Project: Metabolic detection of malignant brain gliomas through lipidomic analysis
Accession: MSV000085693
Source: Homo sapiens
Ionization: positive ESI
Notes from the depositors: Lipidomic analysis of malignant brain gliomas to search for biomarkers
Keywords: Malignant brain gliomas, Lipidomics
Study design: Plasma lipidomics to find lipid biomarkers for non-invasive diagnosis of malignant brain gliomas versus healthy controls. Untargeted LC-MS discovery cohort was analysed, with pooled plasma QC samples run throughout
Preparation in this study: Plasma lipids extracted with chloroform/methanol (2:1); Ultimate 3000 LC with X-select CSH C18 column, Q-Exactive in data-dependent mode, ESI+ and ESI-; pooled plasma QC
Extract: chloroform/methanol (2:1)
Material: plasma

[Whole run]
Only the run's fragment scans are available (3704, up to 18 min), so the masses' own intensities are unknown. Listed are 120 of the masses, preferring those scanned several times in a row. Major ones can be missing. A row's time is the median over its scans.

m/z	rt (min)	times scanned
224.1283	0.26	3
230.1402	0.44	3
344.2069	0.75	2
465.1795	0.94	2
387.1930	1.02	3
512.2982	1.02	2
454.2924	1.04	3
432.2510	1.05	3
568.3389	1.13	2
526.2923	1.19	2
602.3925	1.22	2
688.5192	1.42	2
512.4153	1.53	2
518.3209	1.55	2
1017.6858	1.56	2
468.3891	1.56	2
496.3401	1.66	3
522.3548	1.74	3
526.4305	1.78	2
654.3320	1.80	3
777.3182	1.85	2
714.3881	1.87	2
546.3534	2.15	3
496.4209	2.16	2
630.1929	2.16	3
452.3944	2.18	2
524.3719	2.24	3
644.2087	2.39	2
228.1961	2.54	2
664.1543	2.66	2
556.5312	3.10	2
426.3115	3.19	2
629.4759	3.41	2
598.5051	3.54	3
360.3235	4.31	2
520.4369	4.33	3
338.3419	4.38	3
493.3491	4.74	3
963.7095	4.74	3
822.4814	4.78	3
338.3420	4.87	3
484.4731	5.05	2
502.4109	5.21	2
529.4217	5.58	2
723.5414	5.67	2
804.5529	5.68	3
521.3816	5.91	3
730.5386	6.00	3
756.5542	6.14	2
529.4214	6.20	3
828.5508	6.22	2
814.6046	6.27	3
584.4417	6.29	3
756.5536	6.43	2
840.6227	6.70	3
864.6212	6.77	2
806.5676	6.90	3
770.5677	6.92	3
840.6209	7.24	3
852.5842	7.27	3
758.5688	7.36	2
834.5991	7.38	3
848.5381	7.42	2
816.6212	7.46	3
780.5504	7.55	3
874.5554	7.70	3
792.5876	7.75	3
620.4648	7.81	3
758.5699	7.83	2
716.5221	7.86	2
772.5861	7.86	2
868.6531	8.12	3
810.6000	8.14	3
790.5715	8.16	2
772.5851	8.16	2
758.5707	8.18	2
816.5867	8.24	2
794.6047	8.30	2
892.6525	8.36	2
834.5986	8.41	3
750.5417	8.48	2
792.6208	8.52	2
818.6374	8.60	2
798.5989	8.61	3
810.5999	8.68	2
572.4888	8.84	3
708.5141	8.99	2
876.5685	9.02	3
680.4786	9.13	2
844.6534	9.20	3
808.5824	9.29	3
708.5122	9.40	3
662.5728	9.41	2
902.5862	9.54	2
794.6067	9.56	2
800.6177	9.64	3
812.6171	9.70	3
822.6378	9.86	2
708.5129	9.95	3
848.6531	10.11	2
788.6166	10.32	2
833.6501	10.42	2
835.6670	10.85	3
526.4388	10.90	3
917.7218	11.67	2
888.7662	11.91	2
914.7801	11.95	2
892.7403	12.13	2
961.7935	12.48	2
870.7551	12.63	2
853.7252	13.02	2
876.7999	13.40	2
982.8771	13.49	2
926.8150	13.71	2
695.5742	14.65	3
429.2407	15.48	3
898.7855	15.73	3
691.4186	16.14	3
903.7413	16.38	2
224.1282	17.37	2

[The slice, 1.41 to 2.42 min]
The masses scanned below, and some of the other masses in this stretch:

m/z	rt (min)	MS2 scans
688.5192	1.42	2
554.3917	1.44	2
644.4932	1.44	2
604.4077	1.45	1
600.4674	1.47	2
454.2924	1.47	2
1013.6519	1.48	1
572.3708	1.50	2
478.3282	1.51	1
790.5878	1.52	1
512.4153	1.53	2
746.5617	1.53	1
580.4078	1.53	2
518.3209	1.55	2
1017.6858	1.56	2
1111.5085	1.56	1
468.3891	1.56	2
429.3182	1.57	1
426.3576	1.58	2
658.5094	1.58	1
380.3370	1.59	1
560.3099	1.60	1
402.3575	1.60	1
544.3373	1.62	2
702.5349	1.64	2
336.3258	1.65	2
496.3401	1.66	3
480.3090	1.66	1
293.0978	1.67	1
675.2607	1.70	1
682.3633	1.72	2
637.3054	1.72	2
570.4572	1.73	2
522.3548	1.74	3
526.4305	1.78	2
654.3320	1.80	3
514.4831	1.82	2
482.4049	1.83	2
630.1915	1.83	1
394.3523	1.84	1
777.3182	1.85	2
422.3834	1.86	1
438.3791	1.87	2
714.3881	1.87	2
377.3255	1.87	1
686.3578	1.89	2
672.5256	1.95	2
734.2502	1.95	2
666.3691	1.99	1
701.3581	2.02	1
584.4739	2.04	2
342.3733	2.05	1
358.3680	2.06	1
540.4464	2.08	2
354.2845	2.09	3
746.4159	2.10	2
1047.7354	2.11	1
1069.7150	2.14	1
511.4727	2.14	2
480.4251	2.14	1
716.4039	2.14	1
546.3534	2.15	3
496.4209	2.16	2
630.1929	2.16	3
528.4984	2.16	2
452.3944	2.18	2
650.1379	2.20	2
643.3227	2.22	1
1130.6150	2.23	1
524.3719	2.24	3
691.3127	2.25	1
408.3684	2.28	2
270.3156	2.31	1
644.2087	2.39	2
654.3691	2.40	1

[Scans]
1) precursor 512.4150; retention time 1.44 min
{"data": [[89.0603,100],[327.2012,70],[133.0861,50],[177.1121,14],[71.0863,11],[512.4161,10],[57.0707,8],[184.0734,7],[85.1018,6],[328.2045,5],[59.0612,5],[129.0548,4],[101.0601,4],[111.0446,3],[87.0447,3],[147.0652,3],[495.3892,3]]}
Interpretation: Likely formula C26H54O8 ([M+NH4]+, ion C26H58NO8+). Estimated probability 0.93. Likely class: Organooxygen compounds.
Annotated peaks:
- 512.4161 precursor
- 327.2012 C14H31O8+
- 177.1121 C8H17O4+
- 133.0861 C6H13O3+
- 129.0548 C6H9O3+
- 89.0603 C4H9O2+
- 85.1018 C6H13+
- 71.0863 C5H11+
- 57.0707 C4H9+

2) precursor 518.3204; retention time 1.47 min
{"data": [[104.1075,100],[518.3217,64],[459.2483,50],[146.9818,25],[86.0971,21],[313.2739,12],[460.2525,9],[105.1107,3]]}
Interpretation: Lipid LPC 16:0 (C24H50NO7P, [M+Na]+), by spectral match.
Annotated peaks:
- 518.3217 precursor
- 459.2483 C21H41NaO7P+ loss of C3H9N
- 313.2739 C19H37O3+
- 146.9818 C2H5NaO4P+
- 104.1075 C5H14NO+
- 86.0971 C5H12N+

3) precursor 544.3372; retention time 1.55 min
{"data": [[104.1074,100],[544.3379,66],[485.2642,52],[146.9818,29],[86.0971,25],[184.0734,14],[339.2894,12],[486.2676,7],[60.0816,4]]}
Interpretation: [M+Na]+ of LPC 18:1, C26H52NO7P; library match, given at the level the spectrum supports. Class: lysophosphatidylcholine.
Annotated peaks:
- 544.3379 precursor
- 485.2642 C23H43NaO7P+ loss of C3H9N
- 146.9818 C2H5NaO4P+
- 104.1074 C5H14NO+
- 86.0971 C5H12N+

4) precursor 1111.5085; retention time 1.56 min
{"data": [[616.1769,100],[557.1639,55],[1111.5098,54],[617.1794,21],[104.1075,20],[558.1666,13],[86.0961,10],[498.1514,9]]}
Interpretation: Low-mass fragments fit 104.1075 C5H14NO+, 86.0961 C5H12N+. Formula: undetermined. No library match.

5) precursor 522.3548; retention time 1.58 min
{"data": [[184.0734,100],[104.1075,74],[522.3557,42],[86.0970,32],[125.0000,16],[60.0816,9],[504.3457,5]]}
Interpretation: Lipid: LPC 18:1 (C26H52NO7P, [M+H]+).
Annotated peaks:
- 522.3557 precursor
- 504.3457 C26H51NO6P+ loss of H2O
- 184.0734 C5H15NO4P+
- 125.0000 C2H6O4P+
- 104.1075 C5H14NO+
- 86.0970 C5H12N+
- 60.0816 C3H10N+

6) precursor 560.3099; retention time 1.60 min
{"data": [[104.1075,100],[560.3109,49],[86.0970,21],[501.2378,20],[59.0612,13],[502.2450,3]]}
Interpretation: Elutes with scan 3, and the two masses fit one molecule, C26H52NO7P, as [M+Na]+ there and [M+K]+ here. Likely the lipid LPC 18:1 (C26H52NO7P, [M+K]+). Estimated probability 0.74.
Annotated peaks:
- 560.3109 precursor
- 501.2378 C23H43KO7P+ loss of C3H9N
- 104.1075 C5H14NO+
- 86.0970 C5H12N+

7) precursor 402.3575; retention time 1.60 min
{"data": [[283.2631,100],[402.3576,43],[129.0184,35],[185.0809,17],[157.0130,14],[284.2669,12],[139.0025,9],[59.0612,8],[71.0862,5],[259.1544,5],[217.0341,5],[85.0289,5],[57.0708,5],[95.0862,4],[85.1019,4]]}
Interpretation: Ion formula probably C23H48NO4+. Estimated probability 0.56.
Annotated peaks:
- 402.3576 precursor
- 283.2631 C18H35O2+
- 95.0862 C7H11+
- 85.0289 C4H5O2+
- 71.0862 C5H11+
- 57.0708 C4H9+

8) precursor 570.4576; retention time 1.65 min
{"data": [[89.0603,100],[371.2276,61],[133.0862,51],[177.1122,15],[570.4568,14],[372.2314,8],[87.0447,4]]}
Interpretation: Likely formula C29H60O9 ([M+NH4]+, ion C29H64NO9+). Estimated probability 0.96.
Annotated peaks:
- 570.4568 precursor
- 371.2276 C16H35O9+
- 177.1122 C8H17O4+
- 133.0862 C6H13O3+
- 89.0603 C4H9O2+
- 87.0447 C4H7O2+
Candidates for C29H60O9 [M+NH4]+, with the chance of each:
- CCCCCCCCCCCC(C)OCCOCCOCCOCCOCCOCCOCCOCCO 0.26
- CCCCCCCCCCCCCOCCOCCOCCOCCOCCOCCOCCOCCO 0.14
- CCCCCCCCCCC(CC)OCCOCCOCCOCCOCCOCCOCCOCCO (in silico) 0.04
- CCCCCCC(CCCCCC)OCCOCCOCCOCCOCCOCCOCCOCCO (in silico) 0.03
- none of these 0.53

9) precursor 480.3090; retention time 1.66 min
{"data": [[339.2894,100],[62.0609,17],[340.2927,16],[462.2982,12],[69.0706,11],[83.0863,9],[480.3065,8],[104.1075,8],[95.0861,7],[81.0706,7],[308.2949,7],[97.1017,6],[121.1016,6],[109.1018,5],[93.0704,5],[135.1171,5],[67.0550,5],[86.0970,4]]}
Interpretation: Level 3: LPE 18:1 | C23H46NO7P | [M+H]+.
Annotated peaks:
- 480.3065 precursor
- 462.2982 C23H45NO6P+ loss of H2O
- 339.2894 C21H39O3+
- 308.2949 C20H38NO+
- 135.1171 C10H15+
- 121.1016 C9H13+
- 109.1018 C8H13+
- 97.1017 C7H13+
- 95.0861 C7H11+
- 93.0704 C7H9+
- 83.0863 C6H11+
- 81.0706 C6H9+
- 69.0706 C5H9+
- 67.0550 C5H7+
- 62.0609 C2H8NO+

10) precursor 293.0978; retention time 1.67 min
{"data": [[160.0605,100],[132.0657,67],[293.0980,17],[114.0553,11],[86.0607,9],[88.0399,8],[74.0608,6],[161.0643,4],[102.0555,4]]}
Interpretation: Level 2: EDTA | C10H16N2O8 | [M+H]+ | O=C(O)CN(CCN(CC(=O)O)CC(=O)O)CC(=O)O.
Annotated peaks:
- 293.0980 precursor
- 160.0605 C6H10NO4+ (*CCN(CC(=O)O)CC(=O)O)
- 132.0657 C5H10NO3+
- 114.0553 C5H8NO2+
- 102.0555 C4H8NO2+
- 88.0399 C3H6NO2+
- 86.0607 C4H8NO+
- 74.0608 C3H8NO+

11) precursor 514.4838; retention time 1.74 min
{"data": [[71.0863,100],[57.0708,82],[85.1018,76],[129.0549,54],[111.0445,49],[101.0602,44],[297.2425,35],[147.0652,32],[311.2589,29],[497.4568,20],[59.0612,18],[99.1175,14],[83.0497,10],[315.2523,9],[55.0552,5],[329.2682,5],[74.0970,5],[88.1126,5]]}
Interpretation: The ion is C31H64NO4+. Estimated probability 1.00. Likely class: Fatty Acyls.
Annotated peaks:
- 497.4568 C31H61O4+ loss of NH3
- 329.2682 C19H37O4+
- 147.0652 C6H11O4+
- 129.0549 C6H9O3+
- 111.0445 C6H7O2+
- 101.0602 C5H9O2+
- 99.1175 C7H15+
- 85.1018 C6H13+
- 83.0497 C5H7O+
- 71.0863 C5H11+
- 57.0708 C4H9+
- 55.0552 C4H7+

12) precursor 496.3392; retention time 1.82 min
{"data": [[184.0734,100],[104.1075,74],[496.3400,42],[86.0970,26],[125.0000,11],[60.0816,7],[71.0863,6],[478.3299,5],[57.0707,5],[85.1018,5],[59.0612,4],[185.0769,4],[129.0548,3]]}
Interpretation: lysophosphatidylcholine; LPC 16:0; C24H50NO7P; [M+H]+.
Annotated peaks:
- 496.3400 precursor
- 478.3299 C24H49NO6P+ loss of H2O
- 184.0734 C5H15NO4P+
- 125.0000 C2H6O4P+
- 104.1075 C5H14NO+
- 86.0970 C5H12N+
- 85.1018 C6H13+
- 71.0863 C5H11+
- 60.0816 C3H10N+
- 57.0707 C4H9+

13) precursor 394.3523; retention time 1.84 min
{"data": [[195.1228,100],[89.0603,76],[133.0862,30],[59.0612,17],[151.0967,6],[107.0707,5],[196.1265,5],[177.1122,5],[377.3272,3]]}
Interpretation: Likely formula C21H44O5 ([M+NH4]+, ion C21H48NO5+). Estimated probability 0.97. Likely class: Organooxygen compounds.
Annotated peaks:
- 195.1228 C8H19O5+
- 151.0967 C6H15O4+
- 107.0707 C4H11O3+
Candidates for C21H44O5 [M+NH4]+, with the chance of each:
- 2-[2-[2-(2-tridecoxyethoxy)ethoxy]ethoxy]ethanol, CCCCCCCCCCCCCOCCOCCOCCOCCO 0.31
- CCCCCCCCCCCC(C)OCCOCCOCCOCCO (in silico) 0.03
- none of these 0.66

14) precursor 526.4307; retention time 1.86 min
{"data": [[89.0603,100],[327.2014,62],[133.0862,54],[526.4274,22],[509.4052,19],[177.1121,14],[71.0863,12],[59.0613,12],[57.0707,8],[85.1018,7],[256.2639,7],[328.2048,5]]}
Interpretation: Likely formula C27H56O8 ([M+NH4]+, ion C27H60NO8+). Estimated probability 0.96. Likely class: Organooxygen compounds.
Annotated peaks:
- 526.4274 precursor
- 509.4052 C27H57O8+ loss of NH3
- 327.2014 C14H31O8+
- 256.2639 C16H34NO+
- 85.1018 C6H13+
- 71.0863 C5H11+
- 57.0707 C4H9+
Candidates for C27H56O8 [M+NH4]+, with the chance of each:
- CCCCCCCCCCCCCOCCOCCOCCOCCOCCOCCOCCO 0.19
- CCCCCCCCCCCC(C)OCCOCCOCCOCCOCCOCCOCCO (in silico) 0.10
- none of these 0.71

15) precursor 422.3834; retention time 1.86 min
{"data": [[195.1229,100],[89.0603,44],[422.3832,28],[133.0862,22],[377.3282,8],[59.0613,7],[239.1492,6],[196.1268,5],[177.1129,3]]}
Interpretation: Likely formula C23H48O5 ([M+NH4]+, ion C23H52NO5+). Estimated probability 0.92.
Annotated peaks:
- 422.3832 precursor
- 377.3282 C21H45O5+ loss of C2H7N
- 195.1229 C8H19O5+
Candidates for C23H48O5 [M+NH4]+, with the chance of each:
- 2-[2-[2-(2-pentadecoxyethoxy)ethoxy]ethoxy]ethanol, CCCCCCCCCCCCCCCOCCOCCOCCOCCO 0.48
- none of these 0.52

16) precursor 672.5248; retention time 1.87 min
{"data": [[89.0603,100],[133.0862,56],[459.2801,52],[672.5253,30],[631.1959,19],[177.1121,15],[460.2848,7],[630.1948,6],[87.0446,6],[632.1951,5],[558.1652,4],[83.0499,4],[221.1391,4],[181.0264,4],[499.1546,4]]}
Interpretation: Likely formula C34H70O11 ([M+NH4]+, ion C34H74NO11+). Estimated probability 0.90. Likely class: Organooxygen compounds.
Annotated peaks:
- 672.5253 precursor
- 459.2801 C20H43O11+
- 177.1121 C8H17O4+
- 133.0862 C6H13O3+
- 89.0603 C4H9O2+
- 87.0446 C4H7O2+
- 83.0499 C5H7O+
Candidates for C34H70O11 [M+NH4]+, with the chance of each:
- CCCCCCCCCCCCCCOCCOCCOCCOCCOCCOCCOCCOCCOCCOCCO 0.28
- CCCCCCCCCCCCC(C)OCCOCCOCCOCCOCCOCCOCCOCCOCCOCCO (in silico) 0.05
- none of these 0.67

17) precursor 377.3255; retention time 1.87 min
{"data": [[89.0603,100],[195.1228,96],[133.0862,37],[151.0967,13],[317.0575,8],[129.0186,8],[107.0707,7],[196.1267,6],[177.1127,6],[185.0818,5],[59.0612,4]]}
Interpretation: Appears at about the same time as scan 13, and together they fit one molecule, C21H44O5, as [M+NH4]+ there and [M+H]+ here. So this ion is probably C21H45O5+.
Annotated peaks:
- 195.1228 C8H19O5+
- 151.0967 C6H15O4+
- 107.0707 C4H11O3+
Candidates for C21H44O5 [M+H]+, with the chance of each:
- 2-[2-[2-(2-tridecoxyethoxy)ethoxy]ethoxy]ethanol, CCCCCCCCCCCCCOCCOCCOCCOCCO 0.46
- 2-[2-[2-[2-(11-methyldodecoxy)ethoxy]ethoxy]ethoxy]ethanol, CC(C)CCCCCCCCCCOCCOCCOCCOCCO 0.03
- none of these 0.51

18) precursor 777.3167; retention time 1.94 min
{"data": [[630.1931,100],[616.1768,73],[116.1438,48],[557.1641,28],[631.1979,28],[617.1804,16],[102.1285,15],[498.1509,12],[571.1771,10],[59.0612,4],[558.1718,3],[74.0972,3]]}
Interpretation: Low-mass fragments fit 116.1438 C7H18N+, 102.1285 C6H16N+. Formula: undetermined. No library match.

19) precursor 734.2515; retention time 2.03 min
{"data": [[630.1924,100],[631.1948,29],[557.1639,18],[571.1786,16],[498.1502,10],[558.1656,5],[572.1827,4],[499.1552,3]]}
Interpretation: Tentative formulas, best first: C31H44NO19+, score 0.44. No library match.

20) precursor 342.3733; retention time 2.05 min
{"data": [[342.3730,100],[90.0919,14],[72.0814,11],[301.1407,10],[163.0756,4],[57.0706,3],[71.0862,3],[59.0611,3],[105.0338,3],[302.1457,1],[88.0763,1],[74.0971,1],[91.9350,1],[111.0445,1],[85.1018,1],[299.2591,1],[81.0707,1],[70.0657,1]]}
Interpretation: Low-mass fragments fit 90.0919 C4H12NO+, 88.0763 C4H10NO+, 85.1018 C6H13+, 81.0707 C6H9+, 74.0971 C4H12N+, 72.0814 C4H10N+, 71.0862 C5H11+, 70.0657 C4H8N+, 59.0611 C2H7N2+, 57.0706 C4H9+. Formula: undetermined. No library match.

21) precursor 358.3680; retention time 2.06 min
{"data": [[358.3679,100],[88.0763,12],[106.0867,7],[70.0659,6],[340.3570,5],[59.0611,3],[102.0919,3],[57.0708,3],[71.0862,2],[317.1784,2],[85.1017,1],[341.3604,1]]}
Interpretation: The ion is C22H48NO2+. Estimated probability 1.00.
Annotated peaks:
- 358.3679 precursor
- 340.3570 C22H46NO+ loss of H2O
- 85.1017 C6H13+
- 71.0862 C5H11+
- 57.0708 C4H9+

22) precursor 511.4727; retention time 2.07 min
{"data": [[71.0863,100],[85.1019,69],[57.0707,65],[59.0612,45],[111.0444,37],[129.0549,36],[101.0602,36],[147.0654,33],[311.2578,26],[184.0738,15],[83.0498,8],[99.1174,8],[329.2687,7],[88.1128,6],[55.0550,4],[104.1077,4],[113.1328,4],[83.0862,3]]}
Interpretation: The ion is C32H63O4+. Estimated probability 0.99.
Annotated peaks:
- 329.2687 C19H37O4+
- 311.2578 C19H35O3+
- 147.0654 C6H11O4+
- 129.0549 C6H9O3+
- 111.0444 C6H7O2+
- 101.0602 C5H9O2+
- 99.1174 C7H15+
- 85.1019 C6H13+
- 83.0498 C5H7O+
- 71.0863 C5H11+
- 57.0707 C4H9+
- 55.0550 C4H7+

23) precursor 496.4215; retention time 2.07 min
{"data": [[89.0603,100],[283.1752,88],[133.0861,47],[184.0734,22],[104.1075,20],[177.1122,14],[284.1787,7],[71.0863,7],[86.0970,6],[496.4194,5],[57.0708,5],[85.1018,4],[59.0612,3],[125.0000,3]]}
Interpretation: The ion is C26H58NO7+. Estimated probability 0.92.
Annotated peaks:
- 496.4194 precursor
- 283.1752 C12H27O7+
- 85.1018 C6H13+
- 71.0863 C5H11+
- 57.0708 C4H9+

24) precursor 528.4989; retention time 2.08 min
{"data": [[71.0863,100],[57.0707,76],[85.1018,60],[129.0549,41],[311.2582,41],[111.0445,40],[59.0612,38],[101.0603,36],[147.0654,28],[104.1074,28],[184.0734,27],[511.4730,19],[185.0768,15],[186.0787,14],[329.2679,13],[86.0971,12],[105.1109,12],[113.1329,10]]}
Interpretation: The ion is C32H66NO4+. Estimated probability 0.98. Likely class: Fatty Acyls.
Annotated peaks:
- 511.4730 C32H63O4+ loss of NH3
- 147.0654 C6H11O4+
- 129.0549 C6H9O3+
- 113.1329 C8H17+
- 111.0445 C6H7O2+
- 101.0603 C5H9O2+
- 85.1018 C6H13+
- 71.0863 C5H11+
- 57.0707 C4H9+

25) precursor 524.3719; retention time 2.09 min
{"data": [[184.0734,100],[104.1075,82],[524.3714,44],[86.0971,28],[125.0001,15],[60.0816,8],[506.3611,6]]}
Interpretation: Fragments are those of a lysophosphatidylcholine. Mass fits LPC 18:0, C26H54NO7P, as [M+H]+.
Annotated peaks:
- 524.3714 precursor
- 506.3611 C26H53NO6P+ loss of H2O
- 184.0734 C5H15NO4P+
- 125.0001 C2H6O4P+
- 104.1075 C5H14NO+
- 86.0971 C5H12N+
- 60.0816 C3H10N+

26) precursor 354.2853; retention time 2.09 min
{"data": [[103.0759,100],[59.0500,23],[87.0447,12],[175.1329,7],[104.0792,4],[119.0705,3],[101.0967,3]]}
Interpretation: Likely formula C17H36O6 ([M+NH4]+, ion C17H40NO6+). Estimated probability 0.95. Likely class: Organooxygen compounds.
Annotated peaks:
- 175.1329 C9H19O3+
- 103.0759 C5H11O2+
- 87.0447 C4H7O2+
- 59.0500 C3H7O+
Candidates for C17H36O6 [M+NH4]+, with the chance of each:
- CCCCOCCOCCOCOCCOCCOCCCC 0.42
- none of these 0.58

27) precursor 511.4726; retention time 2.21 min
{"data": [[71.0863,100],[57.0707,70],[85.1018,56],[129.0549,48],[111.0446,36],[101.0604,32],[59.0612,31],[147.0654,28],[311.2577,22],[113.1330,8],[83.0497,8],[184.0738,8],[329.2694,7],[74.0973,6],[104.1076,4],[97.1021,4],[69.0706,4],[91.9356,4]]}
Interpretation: The ion is C32H63O4+. Estimated probability 0.99. Likely class: Fatty Acyls.
Annotated peaks:
- 329.2694 C19H37O4+
- 311.2577 C19H35O3+
- 147.0654 C6H11O4+
- 129.0549 C6H9O3+
- 113.1330 C8H17+
- 111.0446 C6H7O2+
- 101.0604 C5H9O2+
- 85.1018 C6H13+
- 83.0497 C5H7O+
- 71.0863 C5H11+
- 57.0707 C4H9+

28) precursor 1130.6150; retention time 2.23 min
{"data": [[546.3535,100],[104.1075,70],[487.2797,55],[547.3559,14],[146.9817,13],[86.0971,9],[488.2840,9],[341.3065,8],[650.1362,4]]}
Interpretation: Low-mass fragments fit 104.1075 C5H14NO+, 86.0971 C5H12N+. Formula: undetermined. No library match.

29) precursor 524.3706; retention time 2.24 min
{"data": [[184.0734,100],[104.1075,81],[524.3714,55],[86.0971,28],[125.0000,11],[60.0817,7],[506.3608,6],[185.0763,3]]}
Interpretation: Fragments are those of a lysophosphatidylcholine. Mass fits LPC 18:0, C26H54NO7P, as [M+H]+.
Annotated peaks:
- 524.3714 precursor
- 506.3608 C26H53NO6P+ loss of H2O
- 184.0734 C5H15NO4P+
- 125.0000 C2H6O4P+
- 104.1075 C5H14NO+
- 86.0971 C5H12N+
- 60.0817 C3H10N+

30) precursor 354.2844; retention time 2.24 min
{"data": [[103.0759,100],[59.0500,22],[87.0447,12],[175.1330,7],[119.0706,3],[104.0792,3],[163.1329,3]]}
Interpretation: Likely formula C17H36O6 ([M+NH4]+, ion C17H40NO6+). Estimated probability 0.95. Likely class: Organooxygen compounds.
Annotated peaks:
- 175.1330 C9H19O3+
- 103.0759 C5H11O2+
- 87.0447 C4H7O2+
- 59.0500 C3H7O+
Candidates for C17H36O6 [M+NH4]+, with the chance of each:
- CCCCOCCOCCOCOCCOCCOCCCC 0.42
- none of these 0.58

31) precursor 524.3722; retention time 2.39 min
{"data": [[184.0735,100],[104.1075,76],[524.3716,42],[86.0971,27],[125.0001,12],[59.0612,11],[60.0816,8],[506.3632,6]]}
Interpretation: [M+H]+ of LPC 18:0, C26H54NO7P (rule-based lipid annotation).
Annotated peaks:
- 524.3716 precursor
- 506.3632 C26H53NO6P+ loss of H2O
- 184.0735 C5H15NO4P+
- 125.0001 C2H6O4P+
- 104.1075 C5H14NO+
- 86.0971 C5H12N+
- 60.0816 C3H10N+

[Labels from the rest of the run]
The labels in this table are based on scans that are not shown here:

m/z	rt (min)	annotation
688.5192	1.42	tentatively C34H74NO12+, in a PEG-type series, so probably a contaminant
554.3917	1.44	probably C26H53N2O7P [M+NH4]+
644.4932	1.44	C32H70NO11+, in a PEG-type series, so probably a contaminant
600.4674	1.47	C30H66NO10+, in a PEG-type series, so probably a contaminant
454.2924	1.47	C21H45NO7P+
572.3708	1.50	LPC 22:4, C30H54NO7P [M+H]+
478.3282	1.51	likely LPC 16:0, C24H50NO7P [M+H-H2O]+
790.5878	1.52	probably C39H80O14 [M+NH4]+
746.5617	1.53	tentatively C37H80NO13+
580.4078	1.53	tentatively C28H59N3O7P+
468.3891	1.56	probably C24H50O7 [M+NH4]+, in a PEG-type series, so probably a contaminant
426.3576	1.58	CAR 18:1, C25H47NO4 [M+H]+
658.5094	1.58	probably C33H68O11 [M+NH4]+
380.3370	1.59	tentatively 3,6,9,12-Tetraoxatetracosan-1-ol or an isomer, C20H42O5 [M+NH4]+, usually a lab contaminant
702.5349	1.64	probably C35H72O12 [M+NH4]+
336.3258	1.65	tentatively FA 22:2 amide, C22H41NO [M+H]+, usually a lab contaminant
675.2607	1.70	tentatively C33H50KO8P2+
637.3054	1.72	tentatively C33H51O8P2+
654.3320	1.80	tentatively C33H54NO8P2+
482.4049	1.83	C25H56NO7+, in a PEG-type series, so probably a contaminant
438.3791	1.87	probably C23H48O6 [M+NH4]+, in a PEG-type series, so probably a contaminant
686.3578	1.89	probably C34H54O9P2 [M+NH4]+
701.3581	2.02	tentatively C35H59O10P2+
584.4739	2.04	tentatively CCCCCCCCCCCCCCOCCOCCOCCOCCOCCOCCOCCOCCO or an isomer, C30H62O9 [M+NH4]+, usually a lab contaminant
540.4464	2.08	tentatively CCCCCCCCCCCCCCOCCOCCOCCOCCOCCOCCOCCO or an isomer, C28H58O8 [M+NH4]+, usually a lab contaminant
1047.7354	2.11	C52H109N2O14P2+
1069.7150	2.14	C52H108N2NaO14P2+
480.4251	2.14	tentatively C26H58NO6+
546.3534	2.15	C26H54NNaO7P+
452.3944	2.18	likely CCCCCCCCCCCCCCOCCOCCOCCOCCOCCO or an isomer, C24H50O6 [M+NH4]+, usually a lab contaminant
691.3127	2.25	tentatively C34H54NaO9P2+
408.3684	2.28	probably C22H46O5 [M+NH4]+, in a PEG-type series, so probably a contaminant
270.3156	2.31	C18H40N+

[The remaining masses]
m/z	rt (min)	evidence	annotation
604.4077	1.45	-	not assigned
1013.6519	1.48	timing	probably [2M+Na]+ of the molecule that gives 518.3209 (putatively LPC 16:0)
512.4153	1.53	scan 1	probably C26H54O8 [M+NH4]+, in a PEG-type series, so probably a contaminant
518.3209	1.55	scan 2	putatively LPC 16:0, C24H50NO7P [M+Na]+
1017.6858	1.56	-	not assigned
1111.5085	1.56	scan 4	not assigned
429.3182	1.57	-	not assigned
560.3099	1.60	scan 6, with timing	probably [M+K]+ of the molecule that gives 544.3373 (putatively LPC 18:1)
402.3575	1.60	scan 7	tentatively C23H48NO4+
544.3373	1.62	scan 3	putatively LPC 18:1, C26H52NO7P [M+Na]+
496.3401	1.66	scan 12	LPC 16:0, C24H50NO7P [M+H]+
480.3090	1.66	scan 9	LPE 18:1, C23H46NO7P [M+H]+
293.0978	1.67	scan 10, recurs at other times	putatively EDTA, C10H16N2O8 [M+H]+, usually a lab contaminant (perhaps background, or a peak's tail)
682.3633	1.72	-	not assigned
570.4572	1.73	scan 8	probably C29H60O9 [M+NH4]+, in a PEG-type series, so probably a contaminant
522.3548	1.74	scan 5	LPC 18:1, C26H52NO7P [M+H]+
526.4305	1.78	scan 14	probably C27H56O8 [M+NH4]+, in a PEG-type series, so probably a contaminant
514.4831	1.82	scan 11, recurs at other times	C31H64NO4+ (perhaps background, or a peak's tail)
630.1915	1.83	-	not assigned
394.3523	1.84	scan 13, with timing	probably [M+NH4]+ of the molecule that gives 377.3255 (C21H44O5)
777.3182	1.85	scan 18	not assigned
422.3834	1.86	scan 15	probably C23H48O5 [M+NH4]+
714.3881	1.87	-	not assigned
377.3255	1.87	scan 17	probably C21H44O5 [M+H]+
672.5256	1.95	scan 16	probably C34H70O11 [M+NH4]+, in a PEG-type series, so probably a contaminant
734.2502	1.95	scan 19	not assigned
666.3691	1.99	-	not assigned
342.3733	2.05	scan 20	not assigned
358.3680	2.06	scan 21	C22H48NO2+
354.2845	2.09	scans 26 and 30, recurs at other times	probably C17H36O6 [M+NH4]+ (perhaps background, or a peak's tail)
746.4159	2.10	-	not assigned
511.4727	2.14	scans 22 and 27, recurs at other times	C32H63O4+ (perhaps background, or a peak's tail)
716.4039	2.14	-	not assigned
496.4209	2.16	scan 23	C26H58NO7+, in a PEG-type series, so probably a contaminant
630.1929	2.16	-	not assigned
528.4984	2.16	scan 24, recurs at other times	C32H66NO4+ (perhaps background, or a peak's tail)
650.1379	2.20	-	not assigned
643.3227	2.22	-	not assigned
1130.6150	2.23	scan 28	not assigned
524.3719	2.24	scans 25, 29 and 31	LPC 18:0, C26H54NO7P [M+H]+
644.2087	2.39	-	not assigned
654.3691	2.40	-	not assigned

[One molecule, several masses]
- At 1.55 min, 2 masses probably come from one molecule, putatively LPC 16:0 (C24H50NO7P): 518.3209 [M+Na]+ and 1013.6519 [2M+Na]+.
- At 1.62 min, 2 masses probably come from one molecule, putatively LPC 18:1 (C26H52NO7P): 544.3373 [M+Na]+ and 560.3099 [M+K]+.
- At 1.87 min, 2 masses probably come from one molecule, C21H44O5: 377.3255 [M+H]+ and 394.3523 [M+NH4]+.